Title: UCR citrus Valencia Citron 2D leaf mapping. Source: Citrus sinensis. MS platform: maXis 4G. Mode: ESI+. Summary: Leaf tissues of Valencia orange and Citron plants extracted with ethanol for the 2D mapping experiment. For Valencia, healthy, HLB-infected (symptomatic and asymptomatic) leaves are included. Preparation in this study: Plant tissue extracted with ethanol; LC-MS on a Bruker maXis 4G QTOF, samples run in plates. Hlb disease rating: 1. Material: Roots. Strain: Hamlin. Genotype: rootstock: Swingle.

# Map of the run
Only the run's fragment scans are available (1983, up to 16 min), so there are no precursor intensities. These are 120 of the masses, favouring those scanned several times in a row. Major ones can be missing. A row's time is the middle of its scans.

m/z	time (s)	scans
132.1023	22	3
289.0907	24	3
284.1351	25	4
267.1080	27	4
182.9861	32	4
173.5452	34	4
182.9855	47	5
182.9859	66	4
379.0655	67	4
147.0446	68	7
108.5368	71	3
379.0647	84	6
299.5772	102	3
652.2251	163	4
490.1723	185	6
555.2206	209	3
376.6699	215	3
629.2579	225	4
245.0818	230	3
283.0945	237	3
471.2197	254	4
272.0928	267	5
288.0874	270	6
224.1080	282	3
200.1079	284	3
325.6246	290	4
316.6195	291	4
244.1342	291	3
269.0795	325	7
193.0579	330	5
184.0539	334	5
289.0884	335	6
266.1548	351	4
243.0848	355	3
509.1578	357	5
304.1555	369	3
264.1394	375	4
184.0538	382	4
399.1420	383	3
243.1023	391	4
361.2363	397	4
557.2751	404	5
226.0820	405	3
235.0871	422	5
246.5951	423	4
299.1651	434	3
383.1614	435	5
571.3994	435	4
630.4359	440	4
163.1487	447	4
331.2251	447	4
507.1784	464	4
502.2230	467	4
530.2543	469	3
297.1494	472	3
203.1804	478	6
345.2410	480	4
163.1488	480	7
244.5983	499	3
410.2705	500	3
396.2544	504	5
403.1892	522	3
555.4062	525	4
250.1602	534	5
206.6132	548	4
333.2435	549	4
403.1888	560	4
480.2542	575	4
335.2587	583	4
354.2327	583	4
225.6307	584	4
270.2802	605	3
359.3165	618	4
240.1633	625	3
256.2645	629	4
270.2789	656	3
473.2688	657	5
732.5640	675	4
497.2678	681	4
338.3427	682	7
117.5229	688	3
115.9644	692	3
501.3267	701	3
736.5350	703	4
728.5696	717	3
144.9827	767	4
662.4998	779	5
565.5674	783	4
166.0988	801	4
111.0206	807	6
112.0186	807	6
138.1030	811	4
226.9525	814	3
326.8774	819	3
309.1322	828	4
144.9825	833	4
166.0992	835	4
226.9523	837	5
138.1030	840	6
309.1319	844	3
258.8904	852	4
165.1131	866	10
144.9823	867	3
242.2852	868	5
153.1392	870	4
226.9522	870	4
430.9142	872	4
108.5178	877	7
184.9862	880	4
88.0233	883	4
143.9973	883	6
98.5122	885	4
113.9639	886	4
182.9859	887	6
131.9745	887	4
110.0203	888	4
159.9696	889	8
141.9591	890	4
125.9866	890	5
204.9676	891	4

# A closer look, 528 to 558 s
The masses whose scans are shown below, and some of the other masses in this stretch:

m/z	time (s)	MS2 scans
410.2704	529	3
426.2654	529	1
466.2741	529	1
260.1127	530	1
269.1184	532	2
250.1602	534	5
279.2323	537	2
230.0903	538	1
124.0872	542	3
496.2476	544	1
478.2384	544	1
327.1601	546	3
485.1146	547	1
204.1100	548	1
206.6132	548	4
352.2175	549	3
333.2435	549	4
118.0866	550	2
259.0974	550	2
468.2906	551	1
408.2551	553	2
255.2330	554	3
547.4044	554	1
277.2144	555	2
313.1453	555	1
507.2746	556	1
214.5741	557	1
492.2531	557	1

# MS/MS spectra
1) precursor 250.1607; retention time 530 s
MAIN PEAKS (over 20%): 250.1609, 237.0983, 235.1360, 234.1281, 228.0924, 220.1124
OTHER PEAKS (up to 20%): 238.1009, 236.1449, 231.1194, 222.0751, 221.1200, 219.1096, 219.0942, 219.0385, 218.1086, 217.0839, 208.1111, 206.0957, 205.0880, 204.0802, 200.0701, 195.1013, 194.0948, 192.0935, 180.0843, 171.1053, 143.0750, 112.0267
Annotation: Ion C18H20N+, likely [M+H]+ of C18H19N; structure open.

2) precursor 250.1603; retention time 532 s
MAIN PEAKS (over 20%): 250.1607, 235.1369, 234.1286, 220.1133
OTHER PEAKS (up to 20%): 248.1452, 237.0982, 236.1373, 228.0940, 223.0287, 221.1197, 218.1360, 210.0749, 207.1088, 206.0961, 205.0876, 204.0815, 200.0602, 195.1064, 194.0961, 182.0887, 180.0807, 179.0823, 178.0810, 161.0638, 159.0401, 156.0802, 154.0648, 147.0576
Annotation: Losses from the precursor: C4H8 to 194.0961. Ion C18H20N+, likely [M+H]+ of C18H19N; structure open.

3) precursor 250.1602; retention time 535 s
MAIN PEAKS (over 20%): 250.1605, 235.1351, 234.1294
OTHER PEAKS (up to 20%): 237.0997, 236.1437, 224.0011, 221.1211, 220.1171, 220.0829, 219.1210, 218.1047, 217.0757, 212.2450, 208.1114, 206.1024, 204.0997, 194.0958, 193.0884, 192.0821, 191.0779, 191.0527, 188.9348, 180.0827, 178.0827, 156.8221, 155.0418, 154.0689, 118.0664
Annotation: Ion C18H20N+, likely [M+H]+ of C18H19N; structure open.

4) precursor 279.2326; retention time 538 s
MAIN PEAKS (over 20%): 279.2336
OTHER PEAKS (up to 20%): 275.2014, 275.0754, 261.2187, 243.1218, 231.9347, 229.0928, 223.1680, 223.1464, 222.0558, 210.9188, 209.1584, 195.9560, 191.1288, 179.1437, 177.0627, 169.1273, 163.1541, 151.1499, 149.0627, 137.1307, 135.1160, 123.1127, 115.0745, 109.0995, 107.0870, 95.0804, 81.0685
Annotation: Losses from the precursor: C4H8 to 223.1680. The ion is C18H31O2+.

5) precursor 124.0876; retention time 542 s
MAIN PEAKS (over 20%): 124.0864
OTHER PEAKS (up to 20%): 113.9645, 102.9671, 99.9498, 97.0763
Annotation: Losses from the precursor: HCN to 97.0763. Ion formula probably C6H10N3+. This scan alone may not settle the call.

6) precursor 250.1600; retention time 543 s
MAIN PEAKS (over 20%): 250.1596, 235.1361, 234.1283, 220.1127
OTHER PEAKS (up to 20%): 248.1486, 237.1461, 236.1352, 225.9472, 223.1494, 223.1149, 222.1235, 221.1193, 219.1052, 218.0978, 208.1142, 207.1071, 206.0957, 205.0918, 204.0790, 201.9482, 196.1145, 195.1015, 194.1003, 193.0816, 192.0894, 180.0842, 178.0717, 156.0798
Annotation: Ion C18H20N+, likely [M+H]+ of C18H19N; structure open.

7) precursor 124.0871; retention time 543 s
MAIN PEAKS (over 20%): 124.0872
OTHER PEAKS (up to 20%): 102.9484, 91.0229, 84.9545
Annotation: Ion formula probably C6H10N3+.

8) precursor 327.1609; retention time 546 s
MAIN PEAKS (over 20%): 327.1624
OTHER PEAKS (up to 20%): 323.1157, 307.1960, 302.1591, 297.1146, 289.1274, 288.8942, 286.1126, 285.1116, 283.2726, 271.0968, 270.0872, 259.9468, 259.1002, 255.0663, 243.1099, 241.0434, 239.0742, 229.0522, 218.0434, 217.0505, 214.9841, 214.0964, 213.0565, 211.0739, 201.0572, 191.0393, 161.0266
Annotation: Losses from the precursor: C3H6 to 285.1116, C4H8 to 271.0968, C5H8 to 259.1002. Ranked ion formulas (unconfirmed): C21H19N4+, score 0.11. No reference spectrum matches.

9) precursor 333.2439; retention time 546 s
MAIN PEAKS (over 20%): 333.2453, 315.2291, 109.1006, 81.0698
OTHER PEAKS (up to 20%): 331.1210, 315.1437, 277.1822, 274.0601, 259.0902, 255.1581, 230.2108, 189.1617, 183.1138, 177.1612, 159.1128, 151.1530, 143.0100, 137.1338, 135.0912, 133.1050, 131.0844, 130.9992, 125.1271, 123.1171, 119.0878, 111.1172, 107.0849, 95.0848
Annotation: Losses from the precursor: C4H8 to 277.1822. Ion formula probably C21H33O3+.

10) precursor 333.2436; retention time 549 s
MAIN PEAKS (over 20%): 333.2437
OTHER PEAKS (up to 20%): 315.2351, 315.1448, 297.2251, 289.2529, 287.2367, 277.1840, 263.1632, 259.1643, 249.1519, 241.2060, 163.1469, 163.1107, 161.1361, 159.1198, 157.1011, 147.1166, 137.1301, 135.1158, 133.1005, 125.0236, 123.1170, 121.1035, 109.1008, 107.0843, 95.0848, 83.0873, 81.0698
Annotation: Losses from the precursor: CO2 to 289.2529, CH2O2 to 287.2367. Ion C21H33O3+, likely [M+H]+ of C21H32O3; structure open.

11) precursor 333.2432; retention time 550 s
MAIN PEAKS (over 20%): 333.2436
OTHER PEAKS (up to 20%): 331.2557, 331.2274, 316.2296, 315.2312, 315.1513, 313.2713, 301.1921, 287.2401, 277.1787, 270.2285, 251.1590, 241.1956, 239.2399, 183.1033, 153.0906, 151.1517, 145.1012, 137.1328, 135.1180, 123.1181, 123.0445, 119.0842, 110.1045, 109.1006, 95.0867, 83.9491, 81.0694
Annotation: The ion is C21H33O3+.

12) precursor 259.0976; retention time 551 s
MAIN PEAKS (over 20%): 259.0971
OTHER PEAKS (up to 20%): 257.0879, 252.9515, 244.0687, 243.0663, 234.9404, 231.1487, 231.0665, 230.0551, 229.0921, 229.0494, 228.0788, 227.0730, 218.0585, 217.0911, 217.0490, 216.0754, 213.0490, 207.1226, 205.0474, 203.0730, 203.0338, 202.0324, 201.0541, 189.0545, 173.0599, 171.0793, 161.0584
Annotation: Losses from the precursor: C3H6 to 217.0490, C4H8 to 203.0338. Ion C15H15O4+, likely [M+H]+ of C15H14O4; structure open.
Chance of each structure for C15H14O4 [M+H]+: Xanthoxyletin, COc1c2c(cc3oc(=O)ccc13)OC(C)(C)C=C2 (0.24); 5-Methoxyseselin, COc1cc2c(c3oc(=O)ccc13)C=CC(C)(C)O2 (0.07); something else (0.69)

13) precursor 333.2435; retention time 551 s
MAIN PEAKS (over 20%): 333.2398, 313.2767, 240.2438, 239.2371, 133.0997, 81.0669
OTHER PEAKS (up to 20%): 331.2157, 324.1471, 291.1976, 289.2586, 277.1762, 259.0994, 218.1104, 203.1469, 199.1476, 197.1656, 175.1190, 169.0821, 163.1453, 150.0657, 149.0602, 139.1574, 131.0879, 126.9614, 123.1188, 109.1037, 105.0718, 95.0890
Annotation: Losses from the precursor: C3H6 to 291.1976. Ion formula probably C21H33O3+. Much of the strong signal is not assigned to this ion.

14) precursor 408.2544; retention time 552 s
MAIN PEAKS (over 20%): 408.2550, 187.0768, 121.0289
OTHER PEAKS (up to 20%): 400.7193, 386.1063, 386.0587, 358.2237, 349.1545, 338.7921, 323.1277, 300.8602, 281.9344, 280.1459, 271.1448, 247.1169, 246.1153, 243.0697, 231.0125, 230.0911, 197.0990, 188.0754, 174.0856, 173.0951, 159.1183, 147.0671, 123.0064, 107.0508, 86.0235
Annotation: Ion formula probably C26H34NO3+. This scan alone may not settle the call.

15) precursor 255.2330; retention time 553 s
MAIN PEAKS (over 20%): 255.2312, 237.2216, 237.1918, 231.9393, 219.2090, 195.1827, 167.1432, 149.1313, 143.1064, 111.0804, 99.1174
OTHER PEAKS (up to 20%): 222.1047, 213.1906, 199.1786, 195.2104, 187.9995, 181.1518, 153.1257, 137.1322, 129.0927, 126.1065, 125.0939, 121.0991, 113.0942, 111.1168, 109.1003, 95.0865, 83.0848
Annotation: Losses from the precursor: H2O to 237.2216, C2H4O2 to 195.2104. Ion formula probably C16H31O2+.

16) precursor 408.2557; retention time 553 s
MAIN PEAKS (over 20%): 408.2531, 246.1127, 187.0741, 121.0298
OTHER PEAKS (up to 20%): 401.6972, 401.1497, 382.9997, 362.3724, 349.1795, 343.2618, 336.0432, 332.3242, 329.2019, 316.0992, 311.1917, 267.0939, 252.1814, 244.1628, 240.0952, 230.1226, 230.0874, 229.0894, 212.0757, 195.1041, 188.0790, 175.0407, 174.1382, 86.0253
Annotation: Losses from the precursor: C3H9N to 349.1795. Ion formula probably C26H34NO3+. This scan alone may not settle the call.

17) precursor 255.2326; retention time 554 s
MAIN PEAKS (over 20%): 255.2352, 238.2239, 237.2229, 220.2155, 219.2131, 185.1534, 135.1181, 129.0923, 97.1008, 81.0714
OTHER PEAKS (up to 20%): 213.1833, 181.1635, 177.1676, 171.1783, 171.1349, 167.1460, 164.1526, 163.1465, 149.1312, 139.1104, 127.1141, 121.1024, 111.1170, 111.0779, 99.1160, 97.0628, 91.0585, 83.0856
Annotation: Losses from the precursor: H2O to 237.2229. Low-mass fragments fit 129.0923 C7H13O2+, 111.1170 C8H15+, 99.1160 C7H15+, 97.1008 C7H13+, 83.0856 C6H11+. No confident formula. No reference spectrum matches.

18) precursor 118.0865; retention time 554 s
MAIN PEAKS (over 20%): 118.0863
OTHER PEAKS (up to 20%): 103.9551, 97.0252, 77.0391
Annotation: The ion is C5H12NO2+.

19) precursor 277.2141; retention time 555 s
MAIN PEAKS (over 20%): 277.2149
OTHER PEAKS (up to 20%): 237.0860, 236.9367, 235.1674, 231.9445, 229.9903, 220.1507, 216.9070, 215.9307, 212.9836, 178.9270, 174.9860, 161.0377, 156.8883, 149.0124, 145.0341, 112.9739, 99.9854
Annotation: Losses from the precursor: C3H6 to 235.1674. The ion is C16H30NaO2+. This ion alone may not settle the call.

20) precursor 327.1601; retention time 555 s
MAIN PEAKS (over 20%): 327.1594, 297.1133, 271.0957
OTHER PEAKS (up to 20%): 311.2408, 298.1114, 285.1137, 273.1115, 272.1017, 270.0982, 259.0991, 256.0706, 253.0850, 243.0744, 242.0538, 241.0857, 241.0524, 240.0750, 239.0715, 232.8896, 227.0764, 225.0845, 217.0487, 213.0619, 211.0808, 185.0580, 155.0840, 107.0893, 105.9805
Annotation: Losses from the precursor: C3H6 to 285.1137, C4H8 to 271.0957, C5H8 to 259.0991. Ion formula probably C20H23O4+.
Chance of each structure for C20H22O4 [M+H]+: Dentatin, C=CC(C)(C)c1c2c(c(OC)c3ccc(=O)oc13)C=CC(C)(C)O2 (0.32); something else (0.68)

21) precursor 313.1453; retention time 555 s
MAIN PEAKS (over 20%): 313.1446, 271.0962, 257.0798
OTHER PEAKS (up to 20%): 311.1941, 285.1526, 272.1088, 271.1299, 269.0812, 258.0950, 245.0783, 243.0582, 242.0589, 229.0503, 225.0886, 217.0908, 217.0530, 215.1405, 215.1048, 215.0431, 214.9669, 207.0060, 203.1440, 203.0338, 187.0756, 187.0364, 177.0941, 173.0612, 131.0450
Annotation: Losses from the precursor: C3H6 to 271.0962. Ion formula probably C19H21O4+.

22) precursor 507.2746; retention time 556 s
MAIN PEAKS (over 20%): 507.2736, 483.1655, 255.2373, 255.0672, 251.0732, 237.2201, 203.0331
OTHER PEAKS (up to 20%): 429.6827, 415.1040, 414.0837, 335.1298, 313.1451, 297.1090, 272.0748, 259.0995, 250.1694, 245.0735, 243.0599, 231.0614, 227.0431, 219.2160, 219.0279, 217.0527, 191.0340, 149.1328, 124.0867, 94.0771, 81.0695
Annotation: Ion formula probably C31H39O6+. This scan alone may not settle the call.

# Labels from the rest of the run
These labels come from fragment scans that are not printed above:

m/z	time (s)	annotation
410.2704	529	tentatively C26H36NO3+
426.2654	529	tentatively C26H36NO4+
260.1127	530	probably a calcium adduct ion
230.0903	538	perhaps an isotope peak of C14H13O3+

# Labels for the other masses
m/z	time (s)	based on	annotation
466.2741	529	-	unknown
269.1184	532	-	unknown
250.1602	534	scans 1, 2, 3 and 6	probably C18H19N [M+H]+
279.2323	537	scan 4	probably C18H31O2+
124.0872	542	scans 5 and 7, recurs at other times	tentatively C6H10N3+ (perhaps background, or a peak's tail)
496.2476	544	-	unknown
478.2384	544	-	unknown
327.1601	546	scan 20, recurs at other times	tentatively C20H23O4+ (perhaps background, or a peak's tail)
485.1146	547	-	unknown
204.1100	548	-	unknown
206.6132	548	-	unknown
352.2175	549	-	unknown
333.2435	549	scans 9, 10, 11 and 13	probably C21H32O3 [M+H]+
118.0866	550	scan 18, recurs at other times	probably C5H12NO2+ (perhaps background, or a peak's tail)
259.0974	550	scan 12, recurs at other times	probably C15H14O4 [M+H]+ (perhaps background, or a peak's tail)
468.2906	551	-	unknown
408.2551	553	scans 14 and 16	tentatively C26H34NO3+
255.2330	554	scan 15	tentatively C16H31O2+
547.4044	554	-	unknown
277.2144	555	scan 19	probably C16H30NaO2+
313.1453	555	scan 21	tentatively C19H21O4+
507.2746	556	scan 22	tentatively C31H39O6+
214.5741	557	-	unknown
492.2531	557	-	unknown